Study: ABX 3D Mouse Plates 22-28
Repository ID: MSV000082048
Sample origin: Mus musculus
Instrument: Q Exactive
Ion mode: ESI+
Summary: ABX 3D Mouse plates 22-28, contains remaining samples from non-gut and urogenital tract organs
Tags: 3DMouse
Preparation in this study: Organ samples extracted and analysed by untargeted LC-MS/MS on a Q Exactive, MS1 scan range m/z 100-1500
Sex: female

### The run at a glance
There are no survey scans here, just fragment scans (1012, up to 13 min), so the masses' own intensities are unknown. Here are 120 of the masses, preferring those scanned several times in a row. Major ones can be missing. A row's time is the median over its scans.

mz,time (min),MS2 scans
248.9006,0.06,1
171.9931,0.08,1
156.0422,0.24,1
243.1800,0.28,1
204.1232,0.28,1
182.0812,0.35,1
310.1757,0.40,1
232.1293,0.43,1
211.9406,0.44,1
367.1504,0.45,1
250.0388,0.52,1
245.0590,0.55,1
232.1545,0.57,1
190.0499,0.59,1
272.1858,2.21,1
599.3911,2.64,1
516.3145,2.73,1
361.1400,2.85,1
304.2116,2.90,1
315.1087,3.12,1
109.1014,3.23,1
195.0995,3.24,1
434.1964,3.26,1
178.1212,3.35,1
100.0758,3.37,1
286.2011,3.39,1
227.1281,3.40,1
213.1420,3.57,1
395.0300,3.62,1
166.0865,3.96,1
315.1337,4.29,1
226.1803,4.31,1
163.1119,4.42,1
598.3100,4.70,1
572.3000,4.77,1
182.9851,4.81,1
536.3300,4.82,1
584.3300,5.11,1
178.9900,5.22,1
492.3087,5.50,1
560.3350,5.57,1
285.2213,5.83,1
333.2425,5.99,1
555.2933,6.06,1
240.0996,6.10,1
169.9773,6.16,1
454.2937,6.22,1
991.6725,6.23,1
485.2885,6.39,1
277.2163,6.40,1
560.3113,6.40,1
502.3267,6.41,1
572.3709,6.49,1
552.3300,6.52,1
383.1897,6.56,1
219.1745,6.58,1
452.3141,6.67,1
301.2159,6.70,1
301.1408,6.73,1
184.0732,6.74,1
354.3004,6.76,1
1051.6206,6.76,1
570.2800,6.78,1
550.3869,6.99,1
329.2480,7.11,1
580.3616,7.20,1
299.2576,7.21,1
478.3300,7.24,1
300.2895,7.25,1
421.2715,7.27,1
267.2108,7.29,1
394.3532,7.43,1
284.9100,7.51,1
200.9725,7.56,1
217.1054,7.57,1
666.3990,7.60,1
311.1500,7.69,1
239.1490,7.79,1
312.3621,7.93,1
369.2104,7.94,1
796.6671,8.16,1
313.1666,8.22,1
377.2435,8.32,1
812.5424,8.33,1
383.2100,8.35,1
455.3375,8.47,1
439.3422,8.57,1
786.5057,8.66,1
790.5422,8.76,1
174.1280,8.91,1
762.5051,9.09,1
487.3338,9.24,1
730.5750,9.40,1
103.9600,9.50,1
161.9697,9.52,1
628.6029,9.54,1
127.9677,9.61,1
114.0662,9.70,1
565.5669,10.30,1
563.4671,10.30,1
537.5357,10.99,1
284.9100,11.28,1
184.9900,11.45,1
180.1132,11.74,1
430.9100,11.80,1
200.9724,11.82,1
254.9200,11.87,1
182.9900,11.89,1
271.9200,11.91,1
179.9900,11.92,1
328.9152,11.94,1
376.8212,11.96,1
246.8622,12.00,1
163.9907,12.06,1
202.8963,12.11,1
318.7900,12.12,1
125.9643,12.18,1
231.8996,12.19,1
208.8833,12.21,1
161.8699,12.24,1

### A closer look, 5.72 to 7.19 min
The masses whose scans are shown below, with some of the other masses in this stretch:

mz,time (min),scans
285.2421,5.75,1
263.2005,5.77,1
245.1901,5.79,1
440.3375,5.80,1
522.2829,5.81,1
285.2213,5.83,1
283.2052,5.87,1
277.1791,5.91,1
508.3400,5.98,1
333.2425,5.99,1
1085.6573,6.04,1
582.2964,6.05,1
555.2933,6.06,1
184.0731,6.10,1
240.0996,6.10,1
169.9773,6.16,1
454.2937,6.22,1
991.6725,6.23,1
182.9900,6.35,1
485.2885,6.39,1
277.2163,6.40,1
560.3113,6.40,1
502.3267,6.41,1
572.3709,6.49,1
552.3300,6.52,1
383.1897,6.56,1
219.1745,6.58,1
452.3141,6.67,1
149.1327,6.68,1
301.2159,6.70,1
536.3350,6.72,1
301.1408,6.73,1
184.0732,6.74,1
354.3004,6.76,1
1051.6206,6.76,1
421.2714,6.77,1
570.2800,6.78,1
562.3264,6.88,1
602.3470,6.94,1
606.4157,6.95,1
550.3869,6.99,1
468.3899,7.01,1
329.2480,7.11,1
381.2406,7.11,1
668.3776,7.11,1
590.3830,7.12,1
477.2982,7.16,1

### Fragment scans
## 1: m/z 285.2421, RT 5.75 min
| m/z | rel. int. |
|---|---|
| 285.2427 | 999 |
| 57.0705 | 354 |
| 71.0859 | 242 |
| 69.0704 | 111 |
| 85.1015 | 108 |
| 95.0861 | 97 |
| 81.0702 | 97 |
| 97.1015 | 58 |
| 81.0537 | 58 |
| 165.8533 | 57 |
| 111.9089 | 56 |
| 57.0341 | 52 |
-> Composition C17H33O3+; not identified further. Confidence 1.00.
Peaks: 57.0341: C3H5O+; 57.0705: C4H9+; 69.0704: C5H9+; 71.0859: C5H11+; 81.0702: C6H9+; 85.1015: C6H13+; 95.0861: C7H11+; 97.1015: C7H13+; 285.2427: C17H33O3+ (precursor)

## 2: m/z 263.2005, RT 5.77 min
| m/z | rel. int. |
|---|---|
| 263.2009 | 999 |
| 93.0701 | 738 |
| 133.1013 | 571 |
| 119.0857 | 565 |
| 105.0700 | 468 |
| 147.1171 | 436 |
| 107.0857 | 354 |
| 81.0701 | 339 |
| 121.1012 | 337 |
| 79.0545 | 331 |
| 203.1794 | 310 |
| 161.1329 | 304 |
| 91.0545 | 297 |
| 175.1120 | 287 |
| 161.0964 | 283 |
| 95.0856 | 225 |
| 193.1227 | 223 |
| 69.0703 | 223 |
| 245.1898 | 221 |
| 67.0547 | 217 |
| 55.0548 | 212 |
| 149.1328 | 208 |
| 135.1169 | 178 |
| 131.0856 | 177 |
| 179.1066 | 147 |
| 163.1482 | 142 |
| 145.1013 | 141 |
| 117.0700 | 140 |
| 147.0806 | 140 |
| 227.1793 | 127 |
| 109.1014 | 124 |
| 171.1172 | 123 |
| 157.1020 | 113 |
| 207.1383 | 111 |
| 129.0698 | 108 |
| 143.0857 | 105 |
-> Composition C17H27O2+; not identified further. Confidence 1.00.
Peaks: 55.0548: C4H7+; 67.0547: C5H7+; 69.0703: C5H9+; 79.0545: C6H7+; 81.0701: C6H9+; 91.0545: C7H7+; 93.0701: C7H9+; 95.0856: C7H11+; 105.0700: C8H9+; 107.0857: C8H11+; 109.1014: C8H13+; 117.0700: C9H9+; 119.0857: C9H11+; 121.1012: C9H13+; 129.0698: C10H9+; 131.0856: C10H11+; 133.1013: C10H13+; 135.1169: C10H15+; 143.0857: C11H11+; 145.1013: C11H13+; 147.0806: C10H11O+; 147.1171: C11H15+; 149.1328: C11H17+; 161.0964: C11H13O+; 161.1329: C12H17+; 163.1482: C12H19+; 175.1120: C12H15O+ loss of C5H12O; 179.1066: C11H15O2+ loss of C6H12; 193.1227: C12H17O2+ loss of C5H10; 203.1794: C15H23+ loss of C2H4O2; 207.1383: C13H19O2+ loss of C4H8; 227.1793: C17H23+ loss of 2 H2O; 245.1898: C17H25O+ loss of H2O; 263.2009: C17H27O2+ (precursor)

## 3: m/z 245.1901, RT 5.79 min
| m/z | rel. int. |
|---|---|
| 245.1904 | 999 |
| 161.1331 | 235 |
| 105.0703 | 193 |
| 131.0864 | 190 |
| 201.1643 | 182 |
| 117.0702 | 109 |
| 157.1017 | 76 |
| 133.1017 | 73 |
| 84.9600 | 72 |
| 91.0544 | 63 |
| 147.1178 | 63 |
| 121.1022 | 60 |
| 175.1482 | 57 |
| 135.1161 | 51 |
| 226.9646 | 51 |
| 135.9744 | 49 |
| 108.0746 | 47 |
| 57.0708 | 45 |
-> Composition C17H25O+; not identified further. Confidence 1.00.
Structure candidates for C17H26O2 [M+H-H2O]+, most likely first: 5-(4-hexylphenyl)pentanoic acid, CCCCCCc1ccc(CCCCC(=O)O)cc1 0.06; 6-(4-pentylphenyl)hexanoic acid, CCCCCc1ccc(CCCCCC(=O)O)cc1 0.05; other 0.89
Peaks: 57.0708: C4H9+; 91.0544: C7H7+; 105.0703: C8H9+; 117.0702: C9H9+; 121.1022: C9H13+; 131.0864: C10H11+; 133.1017: C10H13+; 135.1161: C10H15+; 147.1178: C11H15+ loss of C6H10O; 157.1017: C12H13+ loss of C5H12O; 161.1331: C12H17+ loss of C5H8O; 175.1482: C13H19+ loss of C4H6O; 201.1643: C15H21+ loss of C2H4O; 245.1904: C17H25O+ (precursor)

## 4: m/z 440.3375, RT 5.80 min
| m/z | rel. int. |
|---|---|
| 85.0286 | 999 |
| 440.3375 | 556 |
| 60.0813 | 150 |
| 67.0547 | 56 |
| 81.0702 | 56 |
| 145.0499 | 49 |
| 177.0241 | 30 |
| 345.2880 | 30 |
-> acylcarnitine; CAR 18:2;O; C25H45NO5; [M+H]+.
Peaks: 60.0813: C3H10N+; 67.0547: C5H7+; 81.0702: C6H9+; 85.0286: C4H5O2+; 145.0499: C6H9O4+; 440.3375: C25H46NO5+ (precursor)

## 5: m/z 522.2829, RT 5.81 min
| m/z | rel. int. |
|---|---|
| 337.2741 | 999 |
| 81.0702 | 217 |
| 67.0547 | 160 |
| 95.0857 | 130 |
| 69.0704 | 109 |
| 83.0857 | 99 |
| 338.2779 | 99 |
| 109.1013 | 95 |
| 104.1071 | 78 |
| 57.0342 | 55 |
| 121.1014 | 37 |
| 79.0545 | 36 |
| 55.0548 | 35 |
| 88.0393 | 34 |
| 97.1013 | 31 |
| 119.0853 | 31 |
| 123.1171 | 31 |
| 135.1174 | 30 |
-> Composition C24H45NO9P+; not identified further. Confidence 0.99.
Peaks: 57.0342: C3H5O+; 67.0547: C5H7+; 69.0704: C5H9+; 81.0702: C6H9+; 83.0857: C6H11+; 95.0857: C7H11+; 104.1071: C5H14NO+; 109.1013: C8H13+; 337.2741: C21H37O3+

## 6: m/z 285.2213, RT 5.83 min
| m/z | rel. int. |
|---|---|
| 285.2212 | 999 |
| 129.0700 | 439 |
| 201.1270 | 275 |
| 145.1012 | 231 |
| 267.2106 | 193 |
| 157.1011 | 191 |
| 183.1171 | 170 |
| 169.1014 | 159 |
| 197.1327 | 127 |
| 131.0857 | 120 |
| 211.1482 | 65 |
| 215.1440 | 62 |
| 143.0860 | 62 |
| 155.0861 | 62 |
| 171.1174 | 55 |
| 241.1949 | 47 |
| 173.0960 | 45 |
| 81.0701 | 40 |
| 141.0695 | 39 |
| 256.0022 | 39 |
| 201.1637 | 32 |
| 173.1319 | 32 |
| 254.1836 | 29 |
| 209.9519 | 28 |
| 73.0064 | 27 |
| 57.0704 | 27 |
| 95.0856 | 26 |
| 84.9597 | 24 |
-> Composition C20H29O+; not identified further. Confidence 1.00.
Peaks: 57.0704: C4H9+; 81.0701: C6H9+; 95.0856: C7H11+; 129.0700: C10H9+; 131.0857: C10H11+; 141.0695: C11H9+; 143.0860: C11H11+; 145.1012: C11H13+; 155.0861: C12H11+; 157.1011: C12H13+; 169.1014: C13H13+; 171.1174: C13H15+; 173.0960: C12H13O+; 173.1319: C13H17+; 183.1171: C14H15+; 197.1327: C15H17+ loss of C5H12O; 201.1270: C14H17O+ loss of C6H12; 201.1637: C15H21+ loss of C5H8O; 211.1482: C16H19+ loss of C4H10O; 215.1440: C15H19O+ loss of C5H10; 241.1949: C18H25+ loss of C2H4O; 267.2106: C20H27+ loss of H2O; 285.2212: C20H29O+ (precursor)

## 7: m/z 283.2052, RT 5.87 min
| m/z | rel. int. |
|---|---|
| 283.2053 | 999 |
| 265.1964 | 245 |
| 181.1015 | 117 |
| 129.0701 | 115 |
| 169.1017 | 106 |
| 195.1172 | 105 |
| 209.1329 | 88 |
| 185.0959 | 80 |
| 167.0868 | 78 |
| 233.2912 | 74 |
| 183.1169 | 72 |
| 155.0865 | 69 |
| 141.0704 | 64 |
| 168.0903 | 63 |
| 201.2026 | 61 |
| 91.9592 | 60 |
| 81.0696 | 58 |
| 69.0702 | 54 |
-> Composition C20H27O+; not identified further. Confidence 0.96.
Peaks: 69.0702: C5H9+; 81.0696: C6H9+; 129.0701: C10H9+; 141.0704: C11H9+; 155.0865: C12H11+; 169.1017: C13H13+; 181.1015: C14H13+; 183.1169: C14H15+; 185.0959: C13H13O+ loss of C7H14; 195.1172: C15H15+ loss of C5H12O; 209.1329: C16H17+ loss of C4H10O; 265.1964: C20H25+ loss of H2O; 283.2053: C20H27O+ (precursor)

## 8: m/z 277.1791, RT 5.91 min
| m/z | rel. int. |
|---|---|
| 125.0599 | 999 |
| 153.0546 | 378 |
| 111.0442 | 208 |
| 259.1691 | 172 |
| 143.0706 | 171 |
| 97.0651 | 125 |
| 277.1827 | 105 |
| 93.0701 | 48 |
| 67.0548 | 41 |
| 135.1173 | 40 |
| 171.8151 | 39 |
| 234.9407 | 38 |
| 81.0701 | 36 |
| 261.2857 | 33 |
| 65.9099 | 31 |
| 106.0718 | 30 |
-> Composition C17H25O3+; not identified further. Confidence 0.98.
Peaks: 67.0548: C5H7+; 93.0701: C7H9+; 97.0651: C6H9O+; 111.0442: C6H7O2+; 125.0599: C7H9O2+; 143.0706: C7H11O3+; 153.0546: C8H9O3+; 259.1691: C17H23O2+ loss of H2O; 277.1827: C17H25O3+ (precursor)

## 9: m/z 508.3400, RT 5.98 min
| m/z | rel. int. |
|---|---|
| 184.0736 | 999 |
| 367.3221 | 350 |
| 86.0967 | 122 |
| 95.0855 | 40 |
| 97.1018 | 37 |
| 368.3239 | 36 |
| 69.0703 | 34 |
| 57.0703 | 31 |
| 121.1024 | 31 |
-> Composition C25H51NO7P+; not identified further. Confidence 0.99.
Peaks: 86.0967: C5H12N+; 95.0855: C7H11+; 184.0736: C5H15NO4P+; 367.3221: C23H43O3+

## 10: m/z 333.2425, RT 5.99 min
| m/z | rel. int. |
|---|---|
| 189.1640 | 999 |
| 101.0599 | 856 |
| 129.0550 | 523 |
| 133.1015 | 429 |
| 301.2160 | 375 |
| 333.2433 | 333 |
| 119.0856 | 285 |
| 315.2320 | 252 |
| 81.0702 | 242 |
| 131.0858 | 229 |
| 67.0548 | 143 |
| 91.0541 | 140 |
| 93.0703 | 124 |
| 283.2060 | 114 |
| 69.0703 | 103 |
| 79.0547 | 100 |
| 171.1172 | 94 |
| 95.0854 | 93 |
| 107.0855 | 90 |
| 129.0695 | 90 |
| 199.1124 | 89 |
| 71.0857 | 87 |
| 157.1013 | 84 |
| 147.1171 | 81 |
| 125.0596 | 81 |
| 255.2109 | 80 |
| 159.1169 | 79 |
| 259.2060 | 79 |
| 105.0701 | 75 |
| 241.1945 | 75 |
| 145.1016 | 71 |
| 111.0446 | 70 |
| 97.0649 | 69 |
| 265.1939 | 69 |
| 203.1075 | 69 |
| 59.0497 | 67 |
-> Composition C21H33O3+; not identified further. Confidence 1.00.
Peaks: 59.0497: C3H7O+; 67.0548: C5H7+; 69.0703: C5H9+; 71.0857: C5H11+; 79.0547: C6H7+; 81.0702: C6H9+; 91.0541: C7H7+; 93.0703: C7H9+; 95.0854: C7H11+; 97.0649: C6H9O+; 101.0599: C5H9O2+; 105.0701: C8H9+; 107.0855: C8H11+; 111.0446: C6H7O2+; 119.0856: C9H11+; 125.0596: C7H9O2+; 129.0550: C6H9O3+; 129.0695: C10H9+; 131.0858: C10H11+; 133.1015: C10H13+; 145.1016: C11H13+; 147.1171: C11H15+; 157.1013: C12H13+; 159.1169: C12H15+; 171.1172: C13H15+; 189.1640: C14H21+; 203.1075: C13H15O2+; 241.1945: C18H25+ loss of C3H8O3; 255.2109: C19H27+ loss of C2H6O3; 259.2060: C18H27O+ loss of C3H6O2; 283.2060: C20H27O+; 301.2160: C20H29O2+ loss of CH4O; 315.2320: C21H31O2+ loss of H2O; 333.2433: C21H33O3+ (precursor)

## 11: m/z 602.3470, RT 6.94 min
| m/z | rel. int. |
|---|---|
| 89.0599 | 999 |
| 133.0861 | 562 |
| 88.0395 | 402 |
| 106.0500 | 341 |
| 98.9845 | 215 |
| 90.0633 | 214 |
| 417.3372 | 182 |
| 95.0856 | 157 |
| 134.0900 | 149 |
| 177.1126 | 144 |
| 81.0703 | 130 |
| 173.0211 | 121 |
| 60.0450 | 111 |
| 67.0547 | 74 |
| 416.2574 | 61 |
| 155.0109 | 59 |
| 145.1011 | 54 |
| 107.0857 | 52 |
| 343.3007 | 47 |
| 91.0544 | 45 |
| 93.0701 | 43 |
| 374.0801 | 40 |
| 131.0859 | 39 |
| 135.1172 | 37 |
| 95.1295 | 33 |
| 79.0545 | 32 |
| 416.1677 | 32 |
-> Tentatively the lipid LPS 24:4 (C30H52NO9P, [M+H]+). This scan alone may not settle the call. Confidence 0.56.
Peaks: 60.0450: C2H6NO+; 67.0547: C5H7+; 81.0703: C6H9+; 88.0395: C3H6NO2+; 89.0599: C4H9O2+; 91.0544: C7H7+; 93.0701: C7H9+; 95.0856: C7H11+; 98.9845: H4O4P+; 106.0500: C3H8NO3+; 107.0857: C8H11+; 133.0861: C6H13O3+; 145.1011: C11H13+; 155.0109: C3H8O5P+; 173.0211: C3H10O6P+; 177.1126: C8H17O4+; 343.3007: C24H39O+; 416.2574: C21H39NO5P+; 417.3372: C27H45O3+

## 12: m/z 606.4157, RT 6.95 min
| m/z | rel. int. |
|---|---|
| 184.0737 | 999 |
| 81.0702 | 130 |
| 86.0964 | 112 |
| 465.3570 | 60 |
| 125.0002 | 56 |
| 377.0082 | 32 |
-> Tentatively the lipid PC 23:1 (C31H60NO8P, [M+H]+). Another ion of the same compound would help confirm this. Confidence 0.63.
Peaks: 81.0702: C6H9+; 86.0964: C5H12N+; 125.0002: C2H6O4P+; 184.0737: C5H15NO4P+; 465.3570: C28H49O5+

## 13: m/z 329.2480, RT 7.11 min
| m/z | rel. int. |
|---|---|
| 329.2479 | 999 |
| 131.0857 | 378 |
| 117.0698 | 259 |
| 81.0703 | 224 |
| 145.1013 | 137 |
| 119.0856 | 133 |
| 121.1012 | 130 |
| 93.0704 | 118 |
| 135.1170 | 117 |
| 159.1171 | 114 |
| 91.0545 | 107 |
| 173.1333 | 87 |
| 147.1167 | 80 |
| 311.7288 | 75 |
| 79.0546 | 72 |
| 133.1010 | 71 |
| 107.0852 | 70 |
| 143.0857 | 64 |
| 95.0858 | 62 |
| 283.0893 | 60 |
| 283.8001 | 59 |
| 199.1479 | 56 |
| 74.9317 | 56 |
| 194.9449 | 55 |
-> Likely the lipid FA 22:5;O (C22H34O3, [M+H-H2O]+). Confidence 0.79.
Peaks: 79.0546: C6H7+; 81.0703: C6H9+; 91.0545: C7H7+; 93.0704: C7H9+; 95.0858: C7H11+; 107.0852: C8H11+; 117.0698: C9H9+; 119.0856: C9H11+; 121.1012: C9H13+; 131.0857: C10H11+; 133.1010: C10H13+; 135.1170: C10H15+; 143.0857: C11H11+; 145.1013: C11H13+; 147.1167: C11H15+; 159.1171: C12H15+; 173.1333: C13H17+; 199.1479: C15H19+; 329.2479: C22H33O2+ (precursor)

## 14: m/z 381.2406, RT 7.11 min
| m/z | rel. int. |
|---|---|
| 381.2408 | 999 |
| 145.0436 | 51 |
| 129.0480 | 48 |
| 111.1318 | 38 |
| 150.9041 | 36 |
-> Tentative composition C18H38O6P+. Another ion of the same compound would help confirm this.

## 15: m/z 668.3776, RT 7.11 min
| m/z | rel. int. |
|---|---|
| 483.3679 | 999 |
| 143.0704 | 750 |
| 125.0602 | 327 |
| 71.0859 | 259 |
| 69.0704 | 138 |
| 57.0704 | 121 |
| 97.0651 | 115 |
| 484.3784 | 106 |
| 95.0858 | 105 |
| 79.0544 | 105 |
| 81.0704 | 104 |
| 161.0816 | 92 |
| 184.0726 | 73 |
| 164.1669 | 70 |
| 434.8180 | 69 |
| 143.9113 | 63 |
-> Tentatively the lipid PS 25:1;O2 (C31H58NO12P, [M+H]+). Confidence 0.84.
Peaks: 57.0704: C4H9+; 69.0704: C5H9+; 71.0859: C5H11+; 79.0544: C6H7+; 81.0704: C6H9+; 95.0858: C7H11+; 97.0651: C6H9O+; 125.0602: C7H9O2+; 143.0704: C7H11O3+; 161.0816: C7H13O4+; 184.0726: C5H15NO4P+; 483.3679: C28H51O6+; 484.3784: C24H55NO6P+

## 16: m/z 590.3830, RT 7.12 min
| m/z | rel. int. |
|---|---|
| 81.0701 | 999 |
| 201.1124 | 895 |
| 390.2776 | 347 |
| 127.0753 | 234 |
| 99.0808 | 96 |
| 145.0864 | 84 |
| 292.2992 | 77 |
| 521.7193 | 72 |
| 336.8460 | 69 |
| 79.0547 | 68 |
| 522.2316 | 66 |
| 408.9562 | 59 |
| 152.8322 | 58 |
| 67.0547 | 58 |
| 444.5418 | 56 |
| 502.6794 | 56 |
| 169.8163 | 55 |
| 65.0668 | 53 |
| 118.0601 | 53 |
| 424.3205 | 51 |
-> Tentative composition C30H57NO8P+.
Peaks: 67.0547: C5H7+; 79.0547: C6H7+; 81.0701: C6H9+; 99.0808: C6H11O+; 127.0753: C7H11O2+; 145.0864: C7H13O3+; 201.1124: C10H17O4+; 292.2992: C20H38N+; 390.2776: C20H41NO4P+

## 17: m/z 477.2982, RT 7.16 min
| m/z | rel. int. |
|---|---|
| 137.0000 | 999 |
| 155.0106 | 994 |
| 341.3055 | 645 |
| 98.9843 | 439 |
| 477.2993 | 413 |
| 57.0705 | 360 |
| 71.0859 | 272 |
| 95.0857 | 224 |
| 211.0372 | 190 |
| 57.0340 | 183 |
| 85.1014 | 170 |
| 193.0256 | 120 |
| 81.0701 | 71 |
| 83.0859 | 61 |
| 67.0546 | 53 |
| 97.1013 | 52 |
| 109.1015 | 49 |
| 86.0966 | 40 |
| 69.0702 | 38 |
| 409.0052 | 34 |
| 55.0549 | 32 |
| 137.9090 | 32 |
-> Tentative composition C24H46O7P+. Another ion of the same compound would help confirm this. Confidence 0.87.
Peaks: 57.0340: C3H5O+; 57.0705: C4H9+; 67.0546: C5H7+; 71.0859: C5H11+; 81.0701: C6H9+; 83.0859: C6H11+; 85.1014: C6H13+; 95.0857: C7H11+; 97.1013: C7H13+; 98.9843: H4O4P+; 109.1015: C8H13+; 137.0000: C3H6O4P+; 155.0106: C3H8O5P+; 193.0256: C6H10O5P+; 211.0372: C6H12O6P+; 341.3055: C21H41O3+; 477.2993: C24H46O7P+ (precursor)

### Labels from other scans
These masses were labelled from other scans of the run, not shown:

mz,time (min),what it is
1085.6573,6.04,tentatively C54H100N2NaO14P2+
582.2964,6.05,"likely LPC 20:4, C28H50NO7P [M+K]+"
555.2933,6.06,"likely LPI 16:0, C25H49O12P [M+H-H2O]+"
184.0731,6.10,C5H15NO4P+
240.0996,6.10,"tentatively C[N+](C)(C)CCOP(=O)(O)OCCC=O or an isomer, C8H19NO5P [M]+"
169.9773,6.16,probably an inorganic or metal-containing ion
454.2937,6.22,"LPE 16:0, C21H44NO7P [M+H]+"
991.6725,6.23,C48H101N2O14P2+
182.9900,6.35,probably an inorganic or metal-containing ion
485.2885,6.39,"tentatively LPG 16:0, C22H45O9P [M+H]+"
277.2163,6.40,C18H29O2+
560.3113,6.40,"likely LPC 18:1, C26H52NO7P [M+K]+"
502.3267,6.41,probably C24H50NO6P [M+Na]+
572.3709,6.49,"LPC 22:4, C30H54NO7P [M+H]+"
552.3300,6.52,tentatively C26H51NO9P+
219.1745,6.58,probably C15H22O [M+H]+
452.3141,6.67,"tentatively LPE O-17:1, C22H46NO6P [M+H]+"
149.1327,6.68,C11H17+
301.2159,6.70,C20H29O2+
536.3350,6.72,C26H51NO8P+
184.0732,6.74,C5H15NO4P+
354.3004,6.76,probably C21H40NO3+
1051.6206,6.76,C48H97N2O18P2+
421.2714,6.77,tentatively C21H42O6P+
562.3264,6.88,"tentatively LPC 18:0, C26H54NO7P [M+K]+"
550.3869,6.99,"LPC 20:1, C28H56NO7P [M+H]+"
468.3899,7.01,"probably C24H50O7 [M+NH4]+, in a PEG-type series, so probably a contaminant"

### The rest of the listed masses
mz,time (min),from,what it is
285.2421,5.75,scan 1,C17H33O3+
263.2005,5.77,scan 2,C17H27O2+
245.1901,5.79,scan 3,C17H25O+
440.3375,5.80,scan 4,"CAR 18:2;O, C25H45NO5 [M+H]+"
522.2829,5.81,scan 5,C24H45NO9P+
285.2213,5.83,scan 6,C20H29O+
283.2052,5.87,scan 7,C20H27O+
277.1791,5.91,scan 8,C17H25O3+
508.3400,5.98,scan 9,C25H51NO7P+
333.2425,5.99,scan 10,C21H33O3+
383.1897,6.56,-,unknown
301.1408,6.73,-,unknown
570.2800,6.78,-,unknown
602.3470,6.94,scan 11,"tentatively LPS 24:4, C30H52NO9P [M+H]+"
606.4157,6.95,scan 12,"tentatively PC 23:1, C31H60NO8P [M+H]+"
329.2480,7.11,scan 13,"likely FA 22:5;O, C22H34O3 [M+H-H2O]+"
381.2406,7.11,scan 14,tentatively C18H38O6P+
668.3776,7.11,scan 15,"tentatively PS 25:1;O2, C31H58NO12P [M+H]+"
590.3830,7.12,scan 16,tentatively C30H57NO8P+
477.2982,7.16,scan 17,tentatively C24H46O7P+